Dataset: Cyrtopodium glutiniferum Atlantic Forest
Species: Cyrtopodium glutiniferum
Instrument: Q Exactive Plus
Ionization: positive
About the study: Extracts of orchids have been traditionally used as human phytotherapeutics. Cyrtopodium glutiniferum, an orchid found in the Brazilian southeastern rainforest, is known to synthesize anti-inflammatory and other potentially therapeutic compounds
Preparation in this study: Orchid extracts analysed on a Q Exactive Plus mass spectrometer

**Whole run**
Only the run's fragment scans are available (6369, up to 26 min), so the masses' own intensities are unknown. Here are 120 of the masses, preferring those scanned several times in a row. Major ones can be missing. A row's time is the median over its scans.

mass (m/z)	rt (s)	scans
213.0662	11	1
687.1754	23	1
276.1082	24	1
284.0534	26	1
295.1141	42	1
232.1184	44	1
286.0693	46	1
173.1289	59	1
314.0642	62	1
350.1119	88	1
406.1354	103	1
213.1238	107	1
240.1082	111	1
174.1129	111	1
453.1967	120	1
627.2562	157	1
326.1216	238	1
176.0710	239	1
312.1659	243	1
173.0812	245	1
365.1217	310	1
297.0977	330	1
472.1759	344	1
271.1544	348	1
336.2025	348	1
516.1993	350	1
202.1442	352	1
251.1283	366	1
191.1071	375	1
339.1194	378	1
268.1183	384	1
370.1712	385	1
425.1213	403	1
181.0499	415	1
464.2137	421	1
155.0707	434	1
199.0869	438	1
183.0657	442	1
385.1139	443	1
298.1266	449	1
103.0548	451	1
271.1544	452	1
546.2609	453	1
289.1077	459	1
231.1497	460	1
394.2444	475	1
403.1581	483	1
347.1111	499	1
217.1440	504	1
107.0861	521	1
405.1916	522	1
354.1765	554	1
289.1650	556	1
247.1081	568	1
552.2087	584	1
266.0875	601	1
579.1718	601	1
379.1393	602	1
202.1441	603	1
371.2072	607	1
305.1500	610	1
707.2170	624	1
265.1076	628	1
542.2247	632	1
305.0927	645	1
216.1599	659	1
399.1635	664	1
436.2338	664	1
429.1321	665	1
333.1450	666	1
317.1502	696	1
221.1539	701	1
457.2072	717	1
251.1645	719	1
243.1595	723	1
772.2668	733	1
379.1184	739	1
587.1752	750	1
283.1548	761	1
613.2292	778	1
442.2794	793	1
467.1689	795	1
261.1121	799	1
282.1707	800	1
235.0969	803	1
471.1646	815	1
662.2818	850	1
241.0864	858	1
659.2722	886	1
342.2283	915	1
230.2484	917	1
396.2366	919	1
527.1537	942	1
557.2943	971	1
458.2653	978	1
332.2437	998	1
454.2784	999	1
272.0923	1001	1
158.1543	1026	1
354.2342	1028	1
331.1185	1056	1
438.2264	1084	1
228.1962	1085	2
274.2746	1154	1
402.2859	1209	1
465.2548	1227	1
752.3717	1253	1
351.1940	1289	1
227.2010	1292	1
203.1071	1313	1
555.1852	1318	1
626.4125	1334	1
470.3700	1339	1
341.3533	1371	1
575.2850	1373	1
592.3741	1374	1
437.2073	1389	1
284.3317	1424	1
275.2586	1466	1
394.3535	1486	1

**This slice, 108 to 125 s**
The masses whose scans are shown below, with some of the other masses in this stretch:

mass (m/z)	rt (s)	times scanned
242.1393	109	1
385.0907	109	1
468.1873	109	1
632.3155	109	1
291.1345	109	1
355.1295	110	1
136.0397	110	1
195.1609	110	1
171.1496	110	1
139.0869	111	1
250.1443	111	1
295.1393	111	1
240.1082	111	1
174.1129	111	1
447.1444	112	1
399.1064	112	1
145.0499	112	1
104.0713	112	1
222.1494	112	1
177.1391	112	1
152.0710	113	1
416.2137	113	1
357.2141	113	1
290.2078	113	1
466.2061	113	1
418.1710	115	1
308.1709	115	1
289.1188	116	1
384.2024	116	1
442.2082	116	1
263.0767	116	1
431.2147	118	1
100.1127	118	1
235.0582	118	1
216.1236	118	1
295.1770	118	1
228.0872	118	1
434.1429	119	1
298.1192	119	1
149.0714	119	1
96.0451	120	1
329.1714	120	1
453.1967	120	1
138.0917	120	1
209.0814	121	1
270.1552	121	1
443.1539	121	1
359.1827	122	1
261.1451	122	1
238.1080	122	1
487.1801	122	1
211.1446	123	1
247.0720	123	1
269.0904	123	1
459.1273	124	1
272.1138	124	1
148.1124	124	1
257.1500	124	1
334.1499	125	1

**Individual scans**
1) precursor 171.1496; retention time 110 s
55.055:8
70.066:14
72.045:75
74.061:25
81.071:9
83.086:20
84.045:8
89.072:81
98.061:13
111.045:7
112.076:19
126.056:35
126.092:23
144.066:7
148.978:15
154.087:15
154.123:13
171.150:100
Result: Likely formula C9H18N2O ([M+H]+, ion C9H19N2O+). Estimated probability 0.91.
Peak assignments: 55.055 C4H7+; 70.066 C4H8N+; 72.045 C3H6NO+; 74.061 C3H8NO+; 81.071 C6H9+; 83.086 C6H11+; 84.045 C4H6NO+; 89.072 C3H9N2O+; 98.061 C5H8NO+; 112.076 C6H10NO+; 126.092 C7H12NO+; 154.123 C9H16NO+; 171.150 C9H19N2O+ precursor
Candidates for C9H18N2O [M+H]+, with the chance of each: 3-Cyclohexyl-1,1-dimethylurea, CN(C)C(=O)NC1CCCCC1 0.19; not listed 0.81

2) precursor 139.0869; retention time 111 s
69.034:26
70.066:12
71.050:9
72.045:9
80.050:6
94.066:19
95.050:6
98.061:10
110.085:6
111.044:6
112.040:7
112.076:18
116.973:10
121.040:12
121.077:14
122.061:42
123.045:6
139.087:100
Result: The ion is C7H11N2O+. Estimated probability 1.00.
Peak assignments: 69.034 C4H5O+; 70.066 C4H8N+; 71.050 C4H7O+; 72.045 C3H6NO+; 80.050 C5H6N+; 94.066 C6H8N+; 95.050 C6H7O+; 98.061 C5H8NO+; 112.076 C6H10NO+; 121.077 C7H9N2+; 122.061 C7H8NO+; 139.087 C7H11N2O+ precursor

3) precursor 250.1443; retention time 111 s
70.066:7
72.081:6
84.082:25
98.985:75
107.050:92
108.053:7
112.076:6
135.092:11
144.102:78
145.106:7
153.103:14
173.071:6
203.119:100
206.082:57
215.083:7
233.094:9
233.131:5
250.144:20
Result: The ion is C14H20NO3+. Estimated probability 0.99.
Peak assignments: 70.066 C4H8N+; 72.081 C4H10N+; 84.082 C5H10N+; 107.050 C7H7O+; 112.076 C6H10NO+; 144.102 C7H14NO2+; 206.082 C11H12NO3+; 250.144 C14H20NO3+ precursor

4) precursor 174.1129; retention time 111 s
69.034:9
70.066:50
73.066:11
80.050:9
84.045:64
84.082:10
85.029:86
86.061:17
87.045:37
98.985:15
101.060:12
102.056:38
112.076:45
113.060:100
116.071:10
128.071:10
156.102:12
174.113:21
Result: Likely formula C8H15NO3 ([M+H]+, ion C8H16NO3+). Estimated probability 0.72.
Peak assignments: 69.034 C4H5O+; 70.066 C4H8N+; 73.066 C4H9O+; 80.050 C5H6N+; 84.045 C4H6NO+; 84.082 C5H10N+; 85.029 C4H5O2+; 86.061 C4H8NO+; 87.045 C4H7O2+; 101.060 C5H9O2+; 102.056 C4H8NO2+; 112.076 C6H10NO+; 113.060 C6H9O2+; 116.071 C5H10NO2+; 128.071 C6H10NO2+; 156.102 C8H14NO2+; 174.113 C8H16NO3+ precursor

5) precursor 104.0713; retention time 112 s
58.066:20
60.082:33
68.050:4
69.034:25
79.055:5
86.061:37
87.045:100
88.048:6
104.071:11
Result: Likely formula C4H9NO2 ([M+H]+, ion C4H10NO2+). Estimated probability 0.93.
Peak assignments: 58.066 C3H8N+; 60.082 C3H10N+; 69.034 C4H5O+; 86.061 C4H8NO+; 87.045 C4H7O2+; 104.071 C4H10NO2+ precursor
Candidates for C4H9NO2 [M+H]+, with the chance of each: gamma-Aminobutyric acid, NCCCC(=O)O 0.36; not listed 0.64

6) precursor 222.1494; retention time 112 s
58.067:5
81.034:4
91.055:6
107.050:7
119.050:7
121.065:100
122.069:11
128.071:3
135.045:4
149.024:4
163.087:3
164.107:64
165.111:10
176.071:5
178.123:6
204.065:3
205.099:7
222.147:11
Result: The ion is C13H20NO2+. Estimated probability 1.00.
Peak assignments: 91.055 C7H7+; 107.050 C7H7O+; 119.050 C8H7O+; 121.065 C8H9O+; 164.107 C10H14NO+; 178.123 C11H16NO+

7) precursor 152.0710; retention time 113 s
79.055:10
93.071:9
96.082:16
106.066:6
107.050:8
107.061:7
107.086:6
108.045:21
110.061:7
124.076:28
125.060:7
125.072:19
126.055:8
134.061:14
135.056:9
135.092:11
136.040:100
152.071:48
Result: The ion is C8H10NO2+. Estimated probability 0.99.
Peak assignments: 79.055 C6H7+; 93.071 C7H9+; 96.082 C6H10N+; 106.066 C7H8N+; 107.050 C7H7O+; 108.045 C6H6NO+; 110.061 C6H8NO+; 124.076 C7H10NO+; 125.060 C7H9O2+; 126.055 C6H8NO2+; 134.061 C8H8NO+; 136.040 C7H6NO2+; 152.071 C8H10NO2+ precursor

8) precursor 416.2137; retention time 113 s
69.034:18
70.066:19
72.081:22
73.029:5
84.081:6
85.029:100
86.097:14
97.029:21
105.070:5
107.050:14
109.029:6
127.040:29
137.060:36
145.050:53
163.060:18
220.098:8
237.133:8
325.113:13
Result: The ion is C16H34NO11+. Estimated probability 1.00.
Peak assignments: 69.034 C4H5O+; 73.029 C3H5O2+; 85.029 C4H5O2+; 97.029 C5H5O2+; 105.070 C8H9+; 107.050 C7H7O+; 109.029 C6H5O2+; 127.040 C6H7O3+; 137.060 C8H9O2+; 145.050 C6H9O4+; 163.060 C6H11O5+; 220.098 C12H14NO3+

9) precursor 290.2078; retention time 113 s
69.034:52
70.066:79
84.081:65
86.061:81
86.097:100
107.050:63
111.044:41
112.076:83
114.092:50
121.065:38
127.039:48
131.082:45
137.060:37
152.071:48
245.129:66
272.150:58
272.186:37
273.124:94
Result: Tentative composition C13H28N3O4+. This spectrum alone may not be enough to confirm it. Estimated probability 0.69.
Peak assignments: 69.034 C4H5O+; 70.066 C4H8N+; 84.081 C5H10N+; 86.061 C4H8NO+; 86.097 C5H12N+; 107.050 C7H7O+; 111.044 C6H7O2+; 112.076 C6H10NO+; 114.092 C6H12NO+; 121.065 C8H9O+; 127.039 C6H7O3+; 131.082 C5H11N2O2+; 137.060 C8H9O2+; 152.071 C8H10NO2+

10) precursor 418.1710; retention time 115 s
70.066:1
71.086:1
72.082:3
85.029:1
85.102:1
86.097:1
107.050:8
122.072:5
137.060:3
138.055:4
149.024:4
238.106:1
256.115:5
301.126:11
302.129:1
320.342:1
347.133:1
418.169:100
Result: Low-mass fragments fit 149.024 C8H5O3+, 138.055 C7H8NO2+, 122.072 C6H8N3+, 107.050 C7H7O+, 86.097 C5H12N+, 85.102 C6H13+, 85.029 C4H5O2+, 72.082 C4H10N+, 71.086 C5H11+, 70.066 C4H8N+. Formula: undetermined. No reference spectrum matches.

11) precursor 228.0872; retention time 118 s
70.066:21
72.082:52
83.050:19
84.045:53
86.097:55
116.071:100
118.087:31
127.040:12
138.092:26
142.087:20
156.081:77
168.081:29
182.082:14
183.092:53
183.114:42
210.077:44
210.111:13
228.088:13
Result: Likely formula C10H13NO5 ([M+H]+, ion C10H14NO5+). Estimated probability 0.93. Likely class: Carboxylic acids and derivatives.
Peak assignments: 70.066 C4H8N+; 72.082 C4H10N+; 83.050 C5H7O+; 84.045 C4H6NO+; 116.071 C5H10NO2+; 127.040 C6H7O3+; 138.092 C8H12NO+; 142.087 C7H12NO2+; 182.082 C9H12NO3+; 210.077 C10H12NO4+; 228.088 C10H14NO5+ precursor

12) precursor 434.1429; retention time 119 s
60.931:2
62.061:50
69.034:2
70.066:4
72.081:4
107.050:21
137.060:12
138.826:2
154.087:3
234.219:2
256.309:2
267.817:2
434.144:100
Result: Low-mass fragments fit 154.087 C8H12NO2+, 107.050 C7H7O+, 72.081 C4H10N+, 70.066 C4H8N+. Formula: undetermined. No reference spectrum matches.

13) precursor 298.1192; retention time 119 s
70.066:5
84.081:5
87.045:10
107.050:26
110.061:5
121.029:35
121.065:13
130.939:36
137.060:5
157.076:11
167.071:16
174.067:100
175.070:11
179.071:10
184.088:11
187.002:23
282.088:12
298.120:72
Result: Low-mass fragments fit 174.067 C9H8N3O+, 157.076 C10H9N2+, 121.065 C8H9O+, 107.050 C7H7O+, 87.045 C4H7O2+, 84.081 C5H10N+. Formula: undetermined. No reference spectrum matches.

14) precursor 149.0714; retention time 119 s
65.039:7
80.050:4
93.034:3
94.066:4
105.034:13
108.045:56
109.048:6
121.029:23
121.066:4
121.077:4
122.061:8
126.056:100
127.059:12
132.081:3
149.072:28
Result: Tentative composition C8H9N2O+.

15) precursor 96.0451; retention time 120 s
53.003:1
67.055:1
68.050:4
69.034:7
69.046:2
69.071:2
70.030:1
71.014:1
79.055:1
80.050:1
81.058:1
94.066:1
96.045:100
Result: Neutral losses: HCN to 69.034, CO to 68.050. Low-mass fragments fit 80.050 C5H6N+, 70.030 C3H4NO+. Formula: undetermined. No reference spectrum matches.

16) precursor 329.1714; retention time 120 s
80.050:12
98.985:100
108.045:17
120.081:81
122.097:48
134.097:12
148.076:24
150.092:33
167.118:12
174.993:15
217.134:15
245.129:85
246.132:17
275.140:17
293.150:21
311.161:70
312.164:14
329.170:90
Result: Neutral losses: H2O to 311.161, 2 H2O to 293.150, 3 H2O to 275.140, C6H10O5 to 167.118. Low-mass fragments fit 167.118 C9H15N2O+, 150.092 C9H12NO+, 148.076 C9H10NO+, 134.097 C9H12N+, 122.097 C8H12N+, 120.081 C8H10N+, 108.045 C6H6NO+, 80.050 C5H6N+. Formula: undetermined. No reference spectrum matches.

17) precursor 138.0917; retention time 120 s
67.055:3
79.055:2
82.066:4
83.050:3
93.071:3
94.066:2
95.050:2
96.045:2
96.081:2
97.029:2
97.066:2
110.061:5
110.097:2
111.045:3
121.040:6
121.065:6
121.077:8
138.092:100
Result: The ion is C8H12NO+. Estimated probability 0.91.
Peak assignments: 67.055 C5H7+; 79.055 C6H7+; 82.066 C5H8N+; 83.050 C5H7O+; 93.071 C7H9+; 94.066 C6H8N+; 95.050 C6H7O+; 96.045 C5H6NO+; 96.081 C6H10N+; 97.066 C6H9O+; 110.061 C6H8NO+; 110.097 C7H12N+; 121.065 C8H9O+; 138.092 C8H12NO+ precursor

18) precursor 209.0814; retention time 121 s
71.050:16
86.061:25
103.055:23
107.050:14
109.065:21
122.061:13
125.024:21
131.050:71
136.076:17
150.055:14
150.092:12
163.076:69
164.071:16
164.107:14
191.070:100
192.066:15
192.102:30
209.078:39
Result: Tentative composition C11H13O4+. This ion alone may not settle the call. Estimated probability 0.79.
Peak assignments: 71.050 C4H7O+; 103.055 C8H7+; 107.050 C7H7O+; 109.065 C7H9O+; 125.024 C6H5O3+; 131.050 C9H7O+; 163.076 C10H11O2+; 191.070 C11H11O3+

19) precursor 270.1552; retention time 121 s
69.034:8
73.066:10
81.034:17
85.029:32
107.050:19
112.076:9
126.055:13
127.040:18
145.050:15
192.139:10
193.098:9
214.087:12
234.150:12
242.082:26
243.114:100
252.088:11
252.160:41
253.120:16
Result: Tentative composition C10H24NO7+. A better scan would help confirm this. Some main peaks are unassigned, so the spectrum may be mixed.

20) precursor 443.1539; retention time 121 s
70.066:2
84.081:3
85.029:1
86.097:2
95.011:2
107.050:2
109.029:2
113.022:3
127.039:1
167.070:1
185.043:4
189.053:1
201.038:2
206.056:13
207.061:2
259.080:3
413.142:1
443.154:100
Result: Low-mass fragments fit 127.039 C6H7O3+, 109.029 C6H5O2+, 107.050 C7H7O+, 86.097 C5H12N+, 85.029 C4H5O2+, 84.081 C5H10N+, 70.066 C4H8N+. Formula: undetermined. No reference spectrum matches.

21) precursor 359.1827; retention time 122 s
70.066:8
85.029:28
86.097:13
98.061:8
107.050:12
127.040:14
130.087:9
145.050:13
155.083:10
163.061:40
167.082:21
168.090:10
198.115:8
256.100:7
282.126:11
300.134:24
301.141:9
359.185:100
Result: Candidate ion formulas, none certain: C16H27N2O7+, score 0.74. Top candidate: [M+H]+ of C16H26N2O7. If C16H27N2O7+: peaks explained: 301.141 C13H21N2O6+, 167.082 C8H11N2O2+, 163.061 C6H11O5+, 155.083 C7H11N2O2+, 145.050 C6H9O4+, 130.087 C6H12NO2+, 127.040 C6H7O3+, 107.050 C7H7O+, 98.061 C5H8NO+, 86.097 C5H12N+, 85.029 C4H5O2+, 70.066 C4H8N+. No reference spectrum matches.

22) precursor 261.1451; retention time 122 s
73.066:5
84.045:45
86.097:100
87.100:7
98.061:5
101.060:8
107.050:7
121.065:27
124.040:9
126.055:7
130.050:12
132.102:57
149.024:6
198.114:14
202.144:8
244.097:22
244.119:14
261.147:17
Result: [M+H]+ of C11H20N2O5; a weak lead is 2-[[(4S)-4-amino-4-carboxybutanoyl]amino]hexanoic acid, CCCCC(NC(=O)CCC(N)C(=O)O)C(=O)O or something close to it. Estimated probability 0.51.
Peak assignments: 73.066 C4H9O+; 84.045 C4H6NO+; 86.097 C5H12N+; 98.061 C5H8NO+; 101.060 C5H9O2+; 107.050 C7H7O+; 121.065 C8H9O+; 124.040 C6H6NO2+; 126.055 C6H8NO2+; 130.050 C5H8NO3+; 132.102 C6H14NO2+; 198.114 C10H16NO3+; 202.144 C10H20NO3+; 244.119 C11H18NO5+; 261.147 C11H21N2O5+ precursor

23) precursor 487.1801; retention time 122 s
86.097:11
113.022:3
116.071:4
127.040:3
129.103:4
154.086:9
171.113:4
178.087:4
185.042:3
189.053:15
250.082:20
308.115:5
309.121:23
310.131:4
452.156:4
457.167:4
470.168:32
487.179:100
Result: Low-mass fragments fit 171.113 C8H15N2O2+, 129.103 C6H13N2O+, 127.040 C6H7O3+, 116.071 C5H10NO2+, 86.097 C5H12N+. Formula: undetermined. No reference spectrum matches.

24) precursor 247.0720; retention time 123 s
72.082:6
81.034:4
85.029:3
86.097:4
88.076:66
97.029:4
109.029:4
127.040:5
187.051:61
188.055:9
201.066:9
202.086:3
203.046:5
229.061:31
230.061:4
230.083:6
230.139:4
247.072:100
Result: Level 4: C12H10N2O4 | [M+H]+.
Peak assignments: 81.034 C5H5O+; 85.029 C4H5O2+; 97.029 C5H5O2+; 109.029 C6H5O2+; 127.040 C6H7O3+; 187.051 C10H7N2O2+; 201.066 C11H9N2O2+; 203.046 C10H7N2O3+; 229.061 C12H9N2O3+; 247.072 C12H11N2O4+ precursor

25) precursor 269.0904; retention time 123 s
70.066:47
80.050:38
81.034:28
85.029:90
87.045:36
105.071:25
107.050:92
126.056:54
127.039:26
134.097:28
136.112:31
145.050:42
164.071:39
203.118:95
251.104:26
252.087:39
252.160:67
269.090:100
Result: Low-mass fragments fit 145.050 C6H9O4+, 127.039 C6H7O3+, 126.056 C6H8NO2+, 107.050 C7H7O+, 105.071 C8H9+, 87.045 C4H7O2+, 85.029 C4H5O2+, 81.034 C5H5O+, 80.050 C5H6N+. Formula: undetermined. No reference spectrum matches.

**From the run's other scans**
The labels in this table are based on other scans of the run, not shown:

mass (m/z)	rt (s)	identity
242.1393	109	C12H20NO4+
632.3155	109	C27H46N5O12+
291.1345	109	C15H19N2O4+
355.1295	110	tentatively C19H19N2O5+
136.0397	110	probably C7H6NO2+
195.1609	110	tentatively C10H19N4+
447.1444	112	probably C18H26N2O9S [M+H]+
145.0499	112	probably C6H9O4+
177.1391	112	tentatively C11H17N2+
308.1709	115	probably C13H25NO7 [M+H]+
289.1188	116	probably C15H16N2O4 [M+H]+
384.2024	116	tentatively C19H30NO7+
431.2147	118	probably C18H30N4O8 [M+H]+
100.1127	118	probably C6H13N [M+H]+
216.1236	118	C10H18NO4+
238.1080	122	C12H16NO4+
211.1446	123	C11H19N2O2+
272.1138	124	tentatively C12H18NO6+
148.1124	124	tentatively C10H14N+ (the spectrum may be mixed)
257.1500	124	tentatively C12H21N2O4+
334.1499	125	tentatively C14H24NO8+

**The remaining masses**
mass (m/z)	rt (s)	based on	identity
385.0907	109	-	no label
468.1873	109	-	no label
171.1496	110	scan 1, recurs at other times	probably C9H18N2O [M+H]+ (perhaps background, or a peak's tail)
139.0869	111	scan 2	C7H11N2O+
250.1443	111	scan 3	C14H20NO3+
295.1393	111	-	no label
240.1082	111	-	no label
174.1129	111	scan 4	probably C8H15NO3 [M+H]+
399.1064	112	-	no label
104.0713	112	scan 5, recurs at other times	probably C4H9NO2 [M+H]+ (perhaps background, or a peak's tail)
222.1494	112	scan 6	C13H20NO2+
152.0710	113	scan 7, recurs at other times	C8H10NO2+ (perhaps background, or a peak's tail)
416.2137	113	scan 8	C16H34NO11+
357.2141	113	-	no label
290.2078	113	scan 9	tentatively C13H28N3O4+
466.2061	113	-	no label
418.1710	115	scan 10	no label
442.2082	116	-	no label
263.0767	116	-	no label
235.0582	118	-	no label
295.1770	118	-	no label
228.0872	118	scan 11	probably C10H13NO5 [M+H]+
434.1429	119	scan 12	no label
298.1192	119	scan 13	no label
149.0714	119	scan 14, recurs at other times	tentatively C8H9N2O+ (perhaps background, or a peak's tail)
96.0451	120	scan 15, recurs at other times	no label (perhaps background, or a peak's tail)
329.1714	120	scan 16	no label
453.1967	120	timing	probably [M+Na]+ of the molecule that gives 431.2147 (C18H30N4O8)
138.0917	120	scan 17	C8H12NO+
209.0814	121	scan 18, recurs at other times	tentatively C11H13O4+ (perhaps background, or a peak's tail)
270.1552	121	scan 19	tentatively C10H24NO7+ (the spectrum may be mixed)
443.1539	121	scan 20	no label
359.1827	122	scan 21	no label
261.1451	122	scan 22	tentatively 2-[[(4S)-4-amino-4-carboxybutanoyl]amino]hexanoic acid or an isomer, C11H20N2O5 [M+H]+
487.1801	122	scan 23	no label
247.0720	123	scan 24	probably C12H10N2O4 [M+H]+
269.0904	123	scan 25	no label
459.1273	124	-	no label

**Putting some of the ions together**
- At 118 s, 2 masses probably come from one molecule, C18H30N4O8: 431.2147 [M+H]+ and 453.1967 [M+Na]+.